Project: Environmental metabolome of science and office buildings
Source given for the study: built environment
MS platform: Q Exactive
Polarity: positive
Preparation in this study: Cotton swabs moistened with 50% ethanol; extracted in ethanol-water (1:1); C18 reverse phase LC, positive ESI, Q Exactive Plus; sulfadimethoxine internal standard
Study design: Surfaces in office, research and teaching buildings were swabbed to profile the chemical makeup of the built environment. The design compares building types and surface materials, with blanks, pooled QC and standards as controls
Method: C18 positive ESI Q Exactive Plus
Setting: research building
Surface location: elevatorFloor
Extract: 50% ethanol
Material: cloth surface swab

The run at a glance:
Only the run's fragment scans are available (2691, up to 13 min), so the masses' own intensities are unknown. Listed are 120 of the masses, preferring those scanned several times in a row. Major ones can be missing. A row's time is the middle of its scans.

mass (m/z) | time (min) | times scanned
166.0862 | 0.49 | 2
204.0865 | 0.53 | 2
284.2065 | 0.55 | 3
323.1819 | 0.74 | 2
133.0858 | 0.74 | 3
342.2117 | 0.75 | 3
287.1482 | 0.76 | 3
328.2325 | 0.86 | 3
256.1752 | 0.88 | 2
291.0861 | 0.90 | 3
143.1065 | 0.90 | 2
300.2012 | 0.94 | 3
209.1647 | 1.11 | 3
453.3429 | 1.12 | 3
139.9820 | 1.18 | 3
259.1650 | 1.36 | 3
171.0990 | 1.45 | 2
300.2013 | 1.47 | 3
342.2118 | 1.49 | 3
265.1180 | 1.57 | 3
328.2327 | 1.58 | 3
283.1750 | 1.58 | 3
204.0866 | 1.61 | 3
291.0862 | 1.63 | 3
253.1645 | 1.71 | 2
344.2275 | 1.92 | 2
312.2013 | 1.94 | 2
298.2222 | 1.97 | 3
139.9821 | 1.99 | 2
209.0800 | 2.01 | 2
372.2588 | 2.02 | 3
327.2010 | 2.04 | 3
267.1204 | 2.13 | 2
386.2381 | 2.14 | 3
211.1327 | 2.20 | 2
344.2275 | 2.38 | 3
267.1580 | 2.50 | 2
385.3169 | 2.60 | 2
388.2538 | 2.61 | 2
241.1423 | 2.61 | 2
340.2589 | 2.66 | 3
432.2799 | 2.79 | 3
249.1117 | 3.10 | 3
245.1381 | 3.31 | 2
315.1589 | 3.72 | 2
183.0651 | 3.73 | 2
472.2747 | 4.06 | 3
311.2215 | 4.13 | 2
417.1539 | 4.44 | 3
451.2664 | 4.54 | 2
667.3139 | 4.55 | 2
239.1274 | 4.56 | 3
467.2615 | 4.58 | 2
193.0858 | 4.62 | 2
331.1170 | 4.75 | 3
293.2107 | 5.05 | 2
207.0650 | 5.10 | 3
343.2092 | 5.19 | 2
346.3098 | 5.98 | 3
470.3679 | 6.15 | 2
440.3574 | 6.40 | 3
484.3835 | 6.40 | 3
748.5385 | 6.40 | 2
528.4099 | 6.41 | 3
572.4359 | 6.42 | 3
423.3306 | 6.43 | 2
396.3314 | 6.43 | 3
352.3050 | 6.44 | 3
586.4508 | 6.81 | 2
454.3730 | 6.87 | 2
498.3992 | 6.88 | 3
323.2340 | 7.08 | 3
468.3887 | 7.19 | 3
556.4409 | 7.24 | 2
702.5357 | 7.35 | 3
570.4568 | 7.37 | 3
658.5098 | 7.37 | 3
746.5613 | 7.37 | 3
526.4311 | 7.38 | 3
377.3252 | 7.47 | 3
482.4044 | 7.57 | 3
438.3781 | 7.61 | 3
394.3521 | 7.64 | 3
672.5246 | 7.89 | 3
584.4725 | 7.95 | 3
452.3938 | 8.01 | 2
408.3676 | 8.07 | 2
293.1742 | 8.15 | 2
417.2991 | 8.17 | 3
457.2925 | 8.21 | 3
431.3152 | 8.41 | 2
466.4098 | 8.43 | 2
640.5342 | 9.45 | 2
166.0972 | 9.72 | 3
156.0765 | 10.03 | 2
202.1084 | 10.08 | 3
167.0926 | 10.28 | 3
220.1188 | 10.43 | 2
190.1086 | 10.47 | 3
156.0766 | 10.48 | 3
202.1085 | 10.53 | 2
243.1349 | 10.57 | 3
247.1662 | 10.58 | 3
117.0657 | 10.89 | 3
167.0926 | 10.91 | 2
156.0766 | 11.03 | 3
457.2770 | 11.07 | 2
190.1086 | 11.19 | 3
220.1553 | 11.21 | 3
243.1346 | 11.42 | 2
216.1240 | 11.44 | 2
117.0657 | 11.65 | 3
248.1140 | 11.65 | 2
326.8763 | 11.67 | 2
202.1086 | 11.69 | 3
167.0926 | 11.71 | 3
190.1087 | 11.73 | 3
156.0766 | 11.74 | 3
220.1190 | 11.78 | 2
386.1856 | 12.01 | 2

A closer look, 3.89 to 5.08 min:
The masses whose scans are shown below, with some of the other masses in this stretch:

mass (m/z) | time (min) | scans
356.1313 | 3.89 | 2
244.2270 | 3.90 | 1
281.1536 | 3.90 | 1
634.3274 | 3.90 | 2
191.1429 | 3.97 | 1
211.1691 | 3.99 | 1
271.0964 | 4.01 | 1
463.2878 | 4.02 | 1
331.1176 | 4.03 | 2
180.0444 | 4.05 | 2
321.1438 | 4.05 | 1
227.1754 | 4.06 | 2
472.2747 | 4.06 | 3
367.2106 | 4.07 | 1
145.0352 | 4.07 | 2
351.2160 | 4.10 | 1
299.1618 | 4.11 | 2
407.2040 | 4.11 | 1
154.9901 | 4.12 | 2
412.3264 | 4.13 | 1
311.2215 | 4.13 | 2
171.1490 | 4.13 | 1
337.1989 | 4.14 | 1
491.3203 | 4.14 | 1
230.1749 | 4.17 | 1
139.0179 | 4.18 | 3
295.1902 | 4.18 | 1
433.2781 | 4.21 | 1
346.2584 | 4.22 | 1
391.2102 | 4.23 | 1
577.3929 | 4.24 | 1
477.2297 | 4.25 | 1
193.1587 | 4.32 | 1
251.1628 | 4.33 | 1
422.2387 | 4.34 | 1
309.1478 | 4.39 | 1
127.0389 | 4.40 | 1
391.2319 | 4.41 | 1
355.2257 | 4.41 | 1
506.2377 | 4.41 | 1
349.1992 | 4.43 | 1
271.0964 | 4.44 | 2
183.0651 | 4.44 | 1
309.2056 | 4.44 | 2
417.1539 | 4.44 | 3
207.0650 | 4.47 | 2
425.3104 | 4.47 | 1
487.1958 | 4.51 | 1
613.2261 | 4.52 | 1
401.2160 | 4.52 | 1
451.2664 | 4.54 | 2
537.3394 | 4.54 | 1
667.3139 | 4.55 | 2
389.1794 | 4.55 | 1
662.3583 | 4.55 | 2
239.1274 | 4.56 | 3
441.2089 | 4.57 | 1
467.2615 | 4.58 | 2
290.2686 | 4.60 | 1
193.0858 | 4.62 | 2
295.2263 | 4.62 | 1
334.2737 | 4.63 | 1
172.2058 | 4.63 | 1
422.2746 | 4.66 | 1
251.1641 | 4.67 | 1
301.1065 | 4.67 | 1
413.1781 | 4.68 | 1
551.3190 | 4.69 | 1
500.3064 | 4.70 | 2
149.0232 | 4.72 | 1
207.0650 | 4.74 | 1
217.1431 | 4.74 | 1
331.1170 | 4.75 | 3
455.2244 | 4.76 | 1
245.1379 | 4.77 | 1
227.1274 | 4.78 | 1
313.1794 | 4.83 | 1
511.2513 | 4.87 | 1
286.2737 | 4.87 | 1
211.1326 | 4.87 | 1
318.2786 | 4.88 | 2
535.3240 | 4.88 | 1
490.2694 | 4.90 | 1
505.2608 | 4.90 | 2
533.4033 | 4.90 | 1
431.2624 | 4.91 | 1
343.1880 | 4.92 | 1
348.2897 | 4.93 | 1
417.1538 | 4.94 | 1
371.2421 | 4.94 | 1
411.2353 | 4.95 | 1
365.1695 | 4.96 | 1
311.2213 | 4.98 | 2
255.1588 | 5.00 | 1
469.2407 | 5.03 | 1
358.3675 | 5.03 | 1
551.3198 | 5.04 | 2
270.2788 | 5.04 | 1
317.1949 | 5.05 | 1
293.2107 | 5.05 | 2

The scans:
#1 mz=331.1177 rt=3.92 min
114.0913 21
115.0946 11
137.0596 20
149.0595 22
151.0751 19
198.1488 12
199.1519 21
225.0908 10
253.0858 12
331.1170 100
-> Best ion formula, uncertain: C18H19O6+. (p = 0.72).
Peak formulas, by exact mass: 331.1170: C18H19O6+ (precursor) | 253.0858: C16H13O3+ loss of C2H6O3 | 225.0908: C15H13O2+ | 151.0751: C9H11O2+ | 149.0595: C9H9O2+ | 137.0596: C8H9O2+

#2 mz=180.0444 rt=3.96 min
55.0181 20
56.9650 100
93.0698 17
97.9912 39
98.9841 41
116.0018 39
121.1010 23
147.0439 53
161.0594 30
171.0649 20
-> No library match. No formula scored well. By mass alone: 55.0181 C3H3O+.

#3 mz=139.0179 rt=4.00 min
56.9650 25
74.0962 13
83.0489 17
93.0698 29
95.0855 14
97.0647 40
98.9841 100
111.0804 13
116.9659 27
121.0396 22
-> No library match. No formula scored well.

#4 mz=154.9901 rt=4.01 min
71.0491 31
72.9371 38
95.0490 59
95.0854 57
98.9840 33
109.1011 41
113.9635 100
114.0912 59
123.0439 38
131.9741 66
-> Reads as iron adduct ion (FeC4H7N2O+). A better scan would help confirm this. (p = 0.93)

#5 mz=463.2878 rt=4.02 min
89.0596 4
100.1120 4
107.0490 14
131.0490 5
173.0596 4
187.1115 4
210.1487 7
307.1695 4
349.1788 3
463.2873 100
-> Best ion formula, uncertain: C21H44NaO9+. Another ion of the same compound would help confirm this. (p = 0.64).
Peak formulas, by exact mass: 463.2873: C21H44NaO9+ (precursor) | 187.1115: C13H15O+ | 173.0596: C11H9O2+ | 131.0490: C9H7O+ | 107.0490: C7H7O+ | 89.0596: C4H9O2+

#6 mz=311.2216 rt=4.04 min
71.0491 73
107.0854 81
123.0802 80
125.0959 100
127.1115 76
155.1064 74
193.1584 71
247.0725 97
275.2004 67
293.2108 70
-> Ion formula C18H31O4+; adduct and structure open. (p = 1.00).
Peak formulas, by exact mass: 293.2108: C18H29O3+ loss of H2O | 275.2004: C18H27O2+ loss of 2 H2O | 193.1584: C13H21O+ | 155.1064: C9H15O2+ | 127.1115: C8H15O+ | 125.0959: C8H13O+ | 123.0802: C8H11O+ | 107.0854: C8H11+ | 71.0491: C4H7O+

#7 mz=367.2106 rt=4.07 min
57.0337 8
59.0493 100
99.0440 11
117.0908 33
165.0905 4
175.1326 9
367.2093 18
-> Best ion formula, uncertain: C20H31O6+. A better scan would help confirm this. (p = 0.69).
Peak formulas, by exact mass: 367.2093: C20H31O6+ (precursor) | 175.1326: C9H19O3+ | 165.0905: C10H13O2+ | 117.0908: C6H13O2+ | 99.0440: C5H7O2+ | 59.0493: C3H7O+ | 57.0337: C3H5O+

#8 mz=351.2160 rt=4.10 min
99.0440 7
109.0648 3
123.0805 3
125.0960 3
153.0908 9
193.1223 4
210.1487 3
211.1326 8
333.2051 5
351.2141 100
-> Ion formula C20H31O5+; adduct and structure open. (p = 1.00).
Peak formulas, by exact mass: 351.2141: C20H31O5+ (precursor) | 333.2051: C20H29O4+ loss of H2O | 211.1326: C12H19O3+ | 193.1223: C12H17O2+ | 153.0908: C9H13O2+ | 125.0960: C8H13O+ | 123.0805: C8H11O+ | 109.0648: C7H9O+ | 99.0440: C5H7O2+

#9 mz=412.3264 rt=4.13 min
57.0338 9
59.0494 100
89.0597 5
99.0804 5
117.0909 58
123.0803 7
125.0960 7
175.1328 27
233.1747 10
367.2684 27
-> Likely formula C20H42O7 ([M+NH4]+, ion C20H46NO7+). (p = 0.81).
Peak formulas, by exact mass: 367.2684: C18H39O7+ loss of C2H7N | 175.1328: C9H19O3+ | 125.0960: C8H13O+ | 123.0803: C8H11O+ | 117.0909: C6H13O2+ | 99.0804: C6H11O+ | 89.0597: C4H9O2+ | 59.0494: C3H7O+ | 57.0338: C3H5O+
Candidates for C20H42O7 [M+NH4]+, with the chance of each: CCOC(C)COC(C)COC(C)COC(C)COC(C)COC(C)CO (0.09) | CCOCC(C)OCC(C)OCC(C)OCC(C)OCC(C)OCC(C)O (0.04) | none of these (0.87)

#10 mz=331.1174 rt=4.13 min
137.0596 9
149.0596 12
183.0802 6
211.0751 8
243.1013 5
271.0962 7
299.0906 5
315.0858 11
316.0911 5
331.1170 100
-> Likely formula C18H18O6 ([M+H]+, ion C18H19O6+). (p = 0.92).
Peak formulas, by exact mass: 331.1170: C18H19O6+ (precursor) | 315.0858: C17H15O6+ loss of CH4 | 299.0906: C17H15O5+ loss of CH4O | 271.0962: C16H15O4+ loss of C2H4O2 | 243.1013: C15H15O3+ loss of C3H4O3 | 211.0751: C14H11O2+ | 183.0802: C13H11O+ | 149.0596: C9H9O2+ | 137.0596: C8H9O2+

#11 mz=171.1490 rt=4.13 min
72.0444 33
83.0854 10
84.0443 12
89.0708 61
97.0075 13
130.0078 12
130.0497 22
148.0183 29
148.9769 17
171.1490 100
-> Likely formula C9H18N2O ([M+H]+, ion C9H19N2O+). A better scan would help confirm this. (p = 0.76).
Peak formulas, by exact mass: 171.1490: C9H19N2O+ (precursor) | 89.0708: C3H9N2O+ loss of C6H10 | 84.0443: C4H6NO+ loss of C5H13N | 83.0854: C6H11+ loss of C3H8N2O | 72.0444: C3H6NO+ loss of C6H13N

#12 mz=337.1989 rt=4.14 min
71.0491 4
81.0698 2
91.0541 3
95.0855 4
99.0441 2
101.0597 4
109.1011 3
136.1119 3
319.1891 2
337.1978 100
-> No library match. No formula scored well. Losses from the precursor: H2O to 319.1891. By mass alone: 136.1119 C9H14N+, 109.1011 C8H13+, 101.0597 C5H9O2+, 99.0441 C5H7O2+, 95.0855 C7H11+, 91.0541 C7H7+, 81.0698 C6H9+, 71.0491 C4H7O+.

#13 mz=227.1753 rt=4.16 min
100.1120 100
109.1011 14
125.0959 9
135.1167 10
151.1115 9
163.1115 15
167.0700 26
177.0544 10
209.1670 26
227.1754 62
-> Best ion formula, uncertain: C12H23N2O2+. (p = 0.79).
Peak formulas, by exact mass: 227.1754: C12H23N2O2+ (precursor) | 163.1115: C11H15O+ | 151.1115: C10H15O+ loss of C2H8N2O | 135.1167: C10H15+ loss of C2H8N2O2 | 125.0959: C8H13O+ | 109.1011: C8H13+ | 100.1120: C6H14N+

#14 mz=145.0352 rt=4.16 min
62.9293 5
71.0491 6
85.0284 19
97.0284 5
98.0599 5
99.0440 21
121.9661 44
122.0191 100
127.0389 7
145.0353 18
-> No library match. No formula scored well. By mass alone: 99.0440 C5H7O2+, 85.0284 C4H5O2+, 71.0491 C4H7O+.

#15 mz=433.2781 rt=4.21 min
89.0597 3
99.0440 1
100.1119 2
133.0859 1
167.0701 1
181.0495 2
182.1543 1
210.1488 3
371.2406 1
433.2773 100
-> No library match. No formula scored well. By mass alone: 133.0859 C6H13O3+, 100.1119 C6H14N+, 99.0440 C5H7O2+, 89.0597 C4H9O2+.

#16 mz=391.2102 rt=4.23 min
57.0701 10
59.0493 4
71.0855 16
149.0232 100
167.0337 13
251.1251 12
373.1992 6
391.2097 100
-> Best ion formula, uncertain: C20H32NaO6+. (p = 0.67).
Peak formulas, by exact mass: 391.2097: C20H32NaO6+ (precursor) | 373.1992: C20H30NaO5+ loss of H2O | 251.1251: C12H20NaO4+ | 167.0337: C8H7O4+ | 149.0232: C8H5O3+ | 71.0855: C5H11+ | 59.0493: C3H7O+ | 57.0701: C4H9+

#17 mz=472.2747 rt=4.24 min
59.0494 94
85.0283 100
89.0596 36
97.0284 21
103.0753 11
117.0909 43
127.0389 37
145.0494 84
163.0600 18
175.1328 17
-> Likely formula C20H38O11 ([M+NH4]+, ion C20H42NO11+). (p = 0.90). Likely class: Fatty Acyls.
Peak formulas, by exact mass: 175.1328: C9H19O3+ | 163.0600: C6H11O5+ | 145.0494: C6H9O4+ | 127.0389: C6H7O3+ | 117.0909: C6H13O2+ | 103.0753: C5H11O2+ | 97.0284: C5H5O2+ | 89.0596: C4H9O2+ | 85.0283: C4H5O2+ | 59.0494: C3H7O+
Candidates for C20H38O11 [M+NH4]+, with the chance of each: CCCCCCCCOC1OC(CO)C(OC2OC(CO)C(O)C(O)C2O)C(O)C1O (0.18) | none of these (0.82)

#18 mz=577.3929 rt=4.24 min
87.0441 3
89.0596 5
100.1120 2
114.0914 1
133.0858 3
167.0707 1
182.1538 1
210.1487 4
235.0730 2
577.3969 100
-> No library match. No formula scored well. By mass alone: 167.0707 C9H11O3+, 133.0858 C6H13O3+, 114.0914 C6H12NO+, 100.1120 C6H14N+, 89.0596 C4H9O2+, 87.0441 C4H7O2+.

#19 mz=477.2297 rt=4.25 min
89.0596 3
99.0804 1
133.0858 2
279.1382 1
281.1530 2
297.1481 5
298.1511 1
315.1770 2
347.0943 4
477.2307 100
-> Likely formula C20H38O11 ([M+Na]+, ion C20H38NaO11+). Another ion of the same compound would help confirm this. (p = 0.92).
Peak formulas, by exact mass: 477.2307: C20H38NaO11+ (precursor) | 347.0943: C12H20NaO10+ | 315.1770: C14H28NaO6+ | 133.0858: C6H13O3+ | 99.0804: C6H11O+ | 89.0596: C4H9O2+

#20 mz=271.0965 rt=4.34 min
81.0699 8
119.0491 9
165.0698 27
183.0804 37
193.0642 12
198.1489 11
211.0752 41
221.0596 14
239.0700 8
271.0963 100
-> Ion formula C16H15O4+; adduct and structure open. Possibly formed in the source. (p = 1.00).
Peak formulas, by exact mass: 271.0963: C16H15O4+ (precursor) | 239.0700: C15H11O3+ loss of CH4O | 221.0596: C15H9O2+ | 211.0752: C14H11O2+ loss of C2H4O2 | 193.0642: C14H9O+ loss of C2H6O3 | 183.0804: C13H11O+ loss of C3H4O3 | 165.0698: C13H9+ | 119.0491: C8H7O+ | 81.0699: C6H9+

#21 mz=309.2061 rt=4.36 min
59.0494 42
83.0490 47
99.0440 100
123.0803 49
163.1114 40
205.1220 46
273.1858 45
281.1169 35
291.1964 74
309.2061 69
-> Ion formula C18H29O4+; adduct and structure open. (p = 1.00).
Peak formulas, by exact mass: 309.2061: C18H29O4+ (precursor) | 205.1220: C13H17O2+ | 163.1114: C11H15O+ | 123.0803: C8H11O+ | 99.0440: C5H7O2+ | 83.0490: C5H7O+ | 59.0494: C3H7O+

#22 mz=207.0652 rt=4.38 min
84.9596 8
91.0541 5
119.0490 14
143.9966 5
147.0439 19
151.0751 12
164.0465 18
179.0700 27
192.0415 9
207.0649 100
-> Likely formula C11H10O4 ([M+H]+, ion C11H11O4+). (p = 0.97).
Peak formulas, by exact mass: 207.0649: C11H11O4+ (precursor) | 192.0415: C10H8O4+• | 179.0700: C10H11O3+ loss of CO | 164.0465: C9H8O3+• | 151.0751: C9H11O2+ loss of C2O2 | 147.0439: C9H7O2+ loss of C2H4O2 | 119.0490: C8H7O+ loss of C3H4O3 | 91.0541: C7H7+

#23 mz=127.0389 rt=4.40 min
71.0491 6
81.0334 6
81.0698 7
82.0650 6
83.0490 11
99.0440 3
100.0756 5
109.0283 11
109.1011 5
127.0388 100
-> Ion formula C6H7O3+; adduct and structure open. (p = 1.00).
Peak formulas, by exact mass: 127.0388: C6H7O3+ (precursor) | 109.0283: C6H5O2+ loss of H2O | 99.0440: C5H7O2+ loss of CO | 83.0490: C5H7O+ loss of CO2 | 81.0334: C5H5O+ loss of CH2O2 | 71.0491: C4H7O+ loss of C2O2

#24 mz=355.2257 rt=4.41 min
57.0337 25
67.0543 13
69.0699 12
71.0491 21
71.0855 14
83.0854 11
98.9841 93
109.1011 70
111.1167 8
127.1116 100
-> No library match. No formula scored well. By mass alone: 127.1116 C8H15O+, 111.1167 C8H15+, 109.1011 C8H13+, 83.0854 C6H11+, 71.0855 C5H11+, 71.0491 C4H7O+, 69.0699 C5H9+, 67.0543 C5H7+, 57.0337 C3H5O+.

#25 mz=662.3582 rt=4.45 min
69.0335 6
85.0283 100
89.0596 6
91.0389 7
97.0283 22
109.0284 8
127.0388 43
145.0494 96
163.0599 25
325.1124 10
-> Likely formula C28H52O16 ([M+NH4]+, ion C28H56NO16+). (p = 0.88).
Peak formulas, by exact mass: 325.1124: C12H21O10+ | 163.0599: C6H11O5+ | 145.0494: C6H9O4+ | 127.0388: C6H7O3+ | 109.0284: C6H5O2+ | 97.0283: C5H5O2+ | 91.0389: C3H7O3+ | 89.0596: C4H9O2+ | 85.0283: C4H5O2+ | 69.0335: C4H5O+

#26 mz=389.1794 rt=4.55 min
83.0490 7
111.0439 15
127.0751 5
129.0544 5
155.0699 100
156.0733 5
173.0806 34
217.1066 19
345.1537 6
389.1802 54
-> [M+H]+ of C18H28O9; best candidate, uncertain: 1,4,7,14,17-pentaoxacyclotricosane-8,13,18,23-tetrone, O=C1CCCCC(=O)OCCOC(=O)CCCCC(=O)OCCOCCO1. (p = 0.65).
Peak formulas, by exact mass: 389.1802: C18H29O9+ (precursor) | 345.1537: C16H25O8+ loss of C2H4O | 217.1066: C10H17O5+ | 173.0806: C8H13O4+ | 155.0699: C8H11O3+ | 129.0544: C6H9O3+ | 127.0751: C7H11O2+ | 111.0439: C6H7O2+ | 83.0490: C5H7O+
Candidates for C18H28O9 [M+H]+, with the chance of each: 1,4,7,14,17-pentaoxacyclotricosane-8,13,18,23-tetrone, O=C1CCCCC(=O)OCCOC(=O)CCCCC(=O)OCCOCCO1 (0.65) | none of these (0.35)

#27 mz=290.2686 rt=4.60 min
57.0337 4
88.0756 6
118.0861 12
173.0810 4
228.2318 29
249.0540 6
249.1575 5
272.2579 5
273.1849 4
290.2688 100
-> Best ion formula, uncertain: C16H36NO3+. (p = 0.86).
Peak formulas, by exact mass: 290.2688: C16H36NO3+ (precursor) | 272.2579: C16H34NO2+ loss of H2O | 228.2318: C14H30NO+ loss of C2H6O2 | 118.0861: C5H12NO2+ | 88.0756: C4H10NO+ | 57.0337: C3H5O+
Candidates, with the chance of each: 16-hydroxypalmitic acid, O=C(O)CCCCCCCCCCCCCCCO as [M+NH4]+ (0.07) | 1-[bis(2-hydroxyethyl)amino]dodecan-2-ol, CCCCCCCCCCC(O)CN(CCO)CCO as [M+H]+ (0.03) | none of these (0.90)

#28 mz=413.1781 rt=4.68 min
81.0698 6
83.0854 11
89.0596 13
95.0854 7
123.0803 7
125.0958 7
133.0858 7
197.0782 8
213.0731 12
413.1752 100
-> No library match. Ranked ion formulas (unconfirmed): C18H30NaO9+ 0.26. By mass alone: 133.0858 C6H13O3+, 125.0958 C8H13O+, 123.0803 C8H11O+, 95.0854 C7H11+, 89.0596 C4H9O2+, 83.0854 C6H11+, 81.0698 C6H9+.

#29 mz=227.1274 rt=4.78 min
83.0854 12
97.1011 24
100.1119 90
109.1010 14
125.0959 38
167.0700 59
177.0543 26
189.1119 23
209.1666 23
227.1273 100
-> Ion formula C12H19O4+; adduct and structure open. Possibly formed in the source. (p = 0.99).
Peak formulas, by exact mass: 227.1273: C12H19O4+ (precursor) | 189.1119: C9H17O4+ loss of C3H2 | 167.0700: C9H11O3+ loss of C3H8O | 125.0959: C8H13O+ | 109.1010: C8H13+ | 97.1011: C7H13+ | 83.0854: C6H11+

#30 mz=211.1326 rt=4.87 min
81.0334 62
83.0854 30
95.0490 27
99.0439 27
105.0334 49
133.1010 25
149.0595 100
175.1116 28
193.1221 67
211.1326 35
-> Ion formula C12H19O3+; adduct and structure open. (p = 1.00).
Peak formulas, by exact mass: 211.1326: C12H19O3+ (precursor) | 193.1221: C12H17O2+ loss of H2O | 175.1116: C12H15O+ loss of 2 H2O | 149.0595: C9H9O2+ | 133.1010: C10H13+ loss of C2H6O3 | 105.0334: C7H5O+ | 99.0439: C5H7O2+ | 95.0490: C6H7O+ | 83.0854: C6H11+ | 81.0334: C5H5O+

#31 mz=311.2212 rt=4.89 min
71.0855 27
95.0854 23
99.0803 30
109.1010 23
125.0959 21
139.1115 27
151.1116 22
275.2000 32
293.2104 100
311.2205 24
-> Ion formula C18H31O4+; adduct and structure open. (p = 1.00).
Peak formulas, by exact mass: 311.2205: C18H31O4+ (precursor) | 293.2104: C18H29O3+ loss of H2O | 275.2000: C18H27O2+ loss of 2 H2O | 151.1116: C10H15O+ | 139.1115: C9H15O+ | 125.0959: C8H13O+ | 109.1010: C8H13+ | 99.0803: C6H11O+ | 95.0854: C7H11+ | 71.0855: C5H11+

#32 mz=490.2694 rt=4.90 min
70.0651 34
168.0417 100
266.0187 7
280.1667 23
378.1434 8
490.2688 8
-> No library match. Ranked ion formulas (unconfirmed): C29H36N3O4+ 0.57. If right, neutral C29H35N3O4, [M+H]+. Under C29H36N3O4+: fragments: 378.1434 C21H20N3O4+, 70.0651 C4H8N+.

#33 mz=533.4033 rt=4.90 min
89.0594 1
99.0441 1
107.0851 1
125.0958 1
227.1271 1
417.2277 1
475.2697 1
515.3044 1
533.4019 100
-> Likely formula C28H54N4O4 ([M+Na]+, ion C28H54N4NaO4+). Another ion of the same compound would help confirm this. (p = 0.90).
Peak formulas, by exact mass: 533.4019: C28H54N4NaO4+ (precursor) | 125.0958: C8H13O+ | 107.0851: C8H11+ | 99.0441: C5H7O2+

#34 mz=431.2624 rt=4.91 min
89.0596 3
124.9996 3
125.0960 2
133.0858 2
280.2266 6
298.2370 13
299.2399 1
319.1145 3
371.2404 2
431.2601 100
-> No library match. No formula scored well. Losses from the precursor: C2H4O2 to 371.2404. By mass alone: 133.0858 C6H13O3+, 125.0960 C8H13O+, 89.0596 C4H9O2+.

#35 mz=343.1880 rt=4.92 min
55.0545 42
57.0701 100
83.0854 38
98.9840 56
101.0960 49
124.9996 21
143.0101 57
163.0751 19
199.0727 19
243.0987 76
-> Likely formula C14H31O7P ([M+H]+, ion C14H32O7P+). (p = 0.95).
Peak formulas, by exact mass: 243.0987: C8H20O6P+ | 199.0727: C6H16O5P+ | 163.0751: C10H11O2+ | 143.0101: C2H8O5P+ | 124.9996: C2H6O4P+ | 101.0960: C6H13O+ | 98.9840: H4O4P+ | 83.0854: C6H11+ | 57.0701: C4H9+ | 55.0545: C4H7+

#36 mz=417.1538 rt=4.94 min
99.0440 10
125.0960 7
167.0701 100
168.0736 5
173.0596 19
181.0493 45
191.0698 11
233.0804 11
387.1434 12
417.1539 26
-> Ion formula C22H25O8+; adduct and structure open. (p = 1.00).
Peak formulas, by exact mass: 417.1539: C22H25O8+ (precursor) | 387.1434: C21H23O7+ loss of CH2O | 233.0804: C13H13O4+ | 191.0698: C11H11O3+ | 181.0493: C9H9O4+ | 173.0596: C11H9O2+ | 167.0701: C9H11O3+ | 125.0960: C8H13O+ | 99.0440: C5H7O2+

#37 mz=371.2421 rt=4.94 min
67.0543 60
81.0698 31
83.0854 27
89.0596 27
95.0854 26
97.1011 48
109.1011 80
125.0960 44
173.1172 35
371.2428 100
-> Ion formula C20H35O6+; adduct and structure open. (p = 0.98).
Peak formulas, by exact mass: 371.2428: C20H35O6+ (precursor) | 173.1172: C9H17O3+ | 125.0960: C8H13O+ | 109.1011: C8H13+ | 97.1011: C7H13+ | 95.0854: C7H11+ | 89.0596: C4H9O2+ | 83.0854: C6H11+ | 81.0698: C6H9+ | 67.0543: C5H7+

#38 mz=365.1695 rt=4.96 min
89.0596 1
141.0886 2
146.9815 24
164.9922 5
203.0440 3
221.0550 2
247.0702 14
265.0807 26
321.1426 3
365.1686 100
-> Comes out with scan 35, and the two masses fit one molecule, C14H31O7P, as [M+H]+ there and [M+Na]+ here. [M+Na]+ of C14H31O7P, probably bis(2-butoxyethyl) 2-hydroxyethyl phosphate, CCCCOCCOP(=O)(OCCO)OCCOCCCC. (p = 0.74).
Peak formulas, by exact mass: 365.1686: C14H31NaO7P+ (precursor) | 321.1426: C12H27NaO6P+ loss of C2H4O | 265.0807: C8H19NaO6P+ | 247.0702: C8H17NaO5P+ | 221.0550: C6H15NaO5P+ | 203.0440: C6H13NaO4P+ | 164.9922: C2H7NaO5P+ | 146.9815: C2H5NaO4P+ | 141.0886: C6H14NaO2+ | 89.0596: C4H9O2+
Candidates for C14H31O7P [M+Na]+, with the chance of each: bis(2-butoxyethyl) 2-hydroxyethyl phosphate, CCCCOCCOP(=O)(OCCO)OCCOCCCC (0.74) | none of these (0.26)

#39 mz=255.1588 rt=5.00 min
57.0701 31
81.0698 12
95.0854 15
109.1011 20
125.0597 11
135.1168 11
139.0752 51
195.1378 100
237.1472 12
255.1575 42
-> Ion formula C14H23O4+; adduct and structure open. (p = 0.99).
Peak formulas, by exact mass: 255.1575: C14H23O4+ (precursor) | 195.1378: C12H19O2+ loss of C2H4O2 | 139.0752: C8H11O2+ | 135.1168: C10H15+ | 125.0597: C7H9O2+ | 109.1011: C8H13+ | 95.0854: C7H11+ | 81.0698: C6H9+ | 57.0701: C4H9+

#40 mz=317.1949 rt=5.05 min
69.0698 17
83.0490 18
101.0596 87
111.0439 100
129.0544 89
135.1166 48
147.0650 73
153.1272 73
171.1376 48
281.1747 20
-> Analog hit: 3-hydroxydecanoyl glutamic acid | CCCCCCCC(O)CC(=O)NC(CCC(=O)O)C(=O)O | [M+H]+ | delta -0.9952 | +CH -N. That gives C16H28O6 ([M+H]+). The formula is firmer than the structure.
Peak formulas, by exact mass: 281.1747: C16H25O4+ loss of 2 H2O | 153.1272: C10H17O+ | 147.0650: C6H11O4+ | 135.1166: C10H15+ | 129.0544: C6H9O3+ | 101.0596: C5H9O2+ | 83.0490: C5H7O+ | 69.0698: C5H9+

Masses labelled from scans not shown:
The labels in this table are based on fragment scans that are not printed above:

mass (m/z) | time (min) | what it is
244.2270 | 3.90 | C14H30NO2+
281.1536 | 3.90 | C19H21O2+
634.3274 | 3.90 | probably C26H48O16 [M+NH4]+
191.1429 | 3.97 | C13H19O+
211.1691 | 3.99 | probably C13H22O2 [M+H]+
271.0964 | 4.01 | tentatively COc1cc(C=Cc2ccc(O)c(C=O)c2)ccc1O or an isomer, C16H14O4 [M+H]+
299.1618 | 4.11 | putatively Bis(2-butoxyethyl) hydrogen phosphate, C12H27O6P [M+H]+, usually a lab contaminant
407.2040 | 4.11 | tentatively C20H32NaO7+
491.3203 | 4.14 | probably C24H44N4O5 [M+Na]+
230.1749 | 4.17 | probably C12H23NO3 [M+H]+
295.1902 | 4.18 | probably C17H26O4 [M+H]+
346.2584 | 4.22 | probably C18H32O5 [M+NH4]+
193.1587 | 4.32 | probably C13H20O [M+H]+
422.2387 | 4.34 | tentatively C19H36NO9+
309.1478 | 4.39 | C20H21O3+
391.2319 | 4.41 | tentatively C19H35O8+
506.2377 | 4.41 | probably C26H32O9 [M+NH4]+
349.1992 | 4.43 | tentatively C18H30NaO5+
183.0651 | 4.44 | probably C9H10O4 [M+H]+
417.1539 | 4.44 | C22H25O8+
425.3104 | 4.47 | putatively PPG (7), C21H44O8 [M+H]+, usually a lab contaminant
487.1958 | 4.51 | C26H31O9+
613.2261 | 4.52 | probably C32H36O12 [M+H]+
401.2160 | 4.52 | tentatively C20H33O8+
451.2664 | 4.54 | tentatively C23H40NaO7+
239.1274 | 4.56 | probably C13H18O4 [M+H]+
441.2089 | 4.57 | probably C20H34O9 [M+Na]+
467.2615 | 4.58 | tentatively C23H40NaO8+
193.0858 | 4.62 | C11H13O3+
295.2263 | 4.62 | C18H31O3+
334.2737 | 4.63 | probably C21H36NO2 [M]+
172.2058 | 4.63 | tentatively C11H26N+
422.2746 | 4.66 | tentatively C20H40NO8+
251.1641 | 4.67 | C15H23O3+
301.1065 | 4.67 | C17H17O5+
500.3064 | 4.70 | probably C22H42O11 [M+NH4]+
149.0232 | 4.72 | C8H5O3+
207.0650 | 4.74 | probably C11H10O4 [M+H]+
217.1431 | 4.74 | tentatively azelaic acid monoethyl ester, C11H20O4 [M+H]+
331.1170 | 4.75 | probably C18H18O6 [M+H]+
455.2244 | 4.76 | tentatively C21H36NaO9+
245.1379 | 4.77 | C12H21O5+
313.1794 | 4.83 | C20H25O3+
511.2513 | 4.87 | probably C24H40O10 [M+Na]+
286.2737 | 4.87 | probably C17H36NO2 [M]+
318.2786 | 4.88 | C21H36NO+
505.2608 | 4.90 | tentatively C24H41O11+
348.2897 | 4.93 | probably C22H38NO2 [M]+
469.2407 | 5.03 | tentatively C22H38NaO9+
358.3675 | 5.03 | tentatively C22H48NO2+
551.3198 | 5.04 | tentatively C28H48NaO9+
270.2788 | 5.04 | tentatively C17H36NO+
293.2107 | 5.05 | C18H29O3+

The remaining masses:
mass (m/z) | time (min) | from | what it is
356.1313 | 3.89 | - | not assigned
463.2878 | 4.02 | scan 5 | tentatively C21H44NaO9+
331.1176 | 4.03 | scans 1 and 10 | probably C18H18O6 [M+H]+
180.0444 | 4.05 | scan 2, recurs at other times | not assigned (perhaps background, or a peak's tail)
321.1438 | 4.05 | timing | probably [M+Na]+ of the molecule that gives 299.1618 (putatively Bis(2-butoxyethyl) hydrogen phosphate), usually a lab contaminant
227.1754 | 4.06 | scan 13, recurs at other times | tentatively C12H23N2O2+ (perhaps background, or a peak's tail)
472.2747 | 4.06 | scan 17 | probably C20H38O11 [M+NH4]+
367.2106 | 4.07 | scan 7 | tentatively C20H31O6+
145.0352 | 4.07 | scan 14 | not assigned
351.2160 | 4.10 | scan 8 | C20H31O5+
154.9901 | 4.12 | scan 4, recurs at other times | probably an iron adduct ion (perhaps background, or a peak's tail)
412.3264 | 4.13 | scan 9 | probably C20H42O7 [M+NH4]+
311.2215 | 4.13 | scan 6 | C18H31O4+
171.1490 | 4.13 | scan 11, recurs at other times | probably C9H18N2O [M+H]+ (perhaps background, or a peak's tail)
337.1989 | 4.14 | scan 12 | not assigned
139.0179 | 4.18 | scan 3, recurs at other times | not assigned (perhaps background, or a peak's tail)
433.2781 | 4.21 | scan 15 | not assigned
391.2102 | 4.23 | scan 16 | tentatively C20H32NaO6+
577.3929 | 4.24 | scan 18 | not assigned
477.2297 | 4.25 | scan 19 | probably C20H38O11 [M+Na]+
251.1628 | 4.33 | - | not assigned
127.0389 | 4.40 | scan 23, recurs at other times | C6H7O3+ (perhaps background, or a peak's tail)
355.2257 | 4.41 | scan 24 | not assigned
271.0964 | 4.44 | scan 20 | C16H15O4+
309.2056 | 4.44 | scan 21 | C18H29O4+
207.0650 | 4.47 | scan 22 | probably C11H10O4 [M+H]+
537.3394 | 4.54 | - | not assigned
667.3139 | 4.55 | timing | probably [M+Na]+ of the molecule that gives 662.3583 (C28H52O16)
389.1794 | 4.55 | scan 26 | tentatively 1,4,7,14,17-pentaoxacyclotricosane-8,13,18,23-tetrone, C18H28O9 [M+H]+, usually a lab contaminant
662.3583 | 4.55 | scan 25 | probably C28H52O16 [M+NH4]+
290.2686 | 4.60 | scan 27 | tentatively C16H36NO3+
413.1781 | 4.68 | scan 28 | not assigned
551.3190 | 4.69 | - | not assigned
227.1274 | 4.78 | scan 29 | C12H19O4+
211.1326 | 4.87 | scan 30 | C12H19O3+
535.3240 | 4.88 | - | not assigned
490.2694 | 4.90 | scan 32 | not assigned
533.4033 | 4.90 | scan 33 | probably C28H54N4O4 [M+Na]+
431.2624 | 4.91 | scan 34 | not assigned
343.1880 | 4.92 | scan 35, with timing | probably [M+H]+ of the molecule that gives 365.1695 (likely bis(2-butoxyethyl) 2-hydroxyethyl phosphate), usually a lab contaminant
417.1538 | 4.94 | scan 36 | C22H25O8+
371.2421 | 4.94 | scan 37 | C20H35O6+
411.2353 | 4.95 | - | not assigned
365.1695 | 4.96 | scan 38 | likely bis(2-butoxyethyl) 2-hydroxyethyl phosphate, C14H31O7P [M+Na]+, usually a lab contaminant
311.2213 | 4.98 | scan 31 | C18H31O4+
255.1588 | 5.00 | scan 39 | C14H23O4+
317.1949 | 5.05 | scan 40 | probably C16H28O6 [M+H]+

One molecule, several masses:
- At 4.11 min, 2 masses probably come from one molecule, putatively Bis(2-butoxyethyl) hydrogen phosphate (C12H27O6P), usually a lab contaminant: 299.1618 [M+H]+ and 321.1438 [M+Na]+.
- At 4.55 min, 2 masses probably come from one molecule, C28H52O16: 662.3583 [M+NH4]+ and 667.3139 [M+Na]+.
- At 4.96 min, 2 masses probably come from one molecule, likely bis(2-butoxyethyl) 2-hydroxyethyl phosphate (C14H31O7P), usually a lab contaminant: 365.1695 [M+Na]+ and 343.1880 [M+H]+.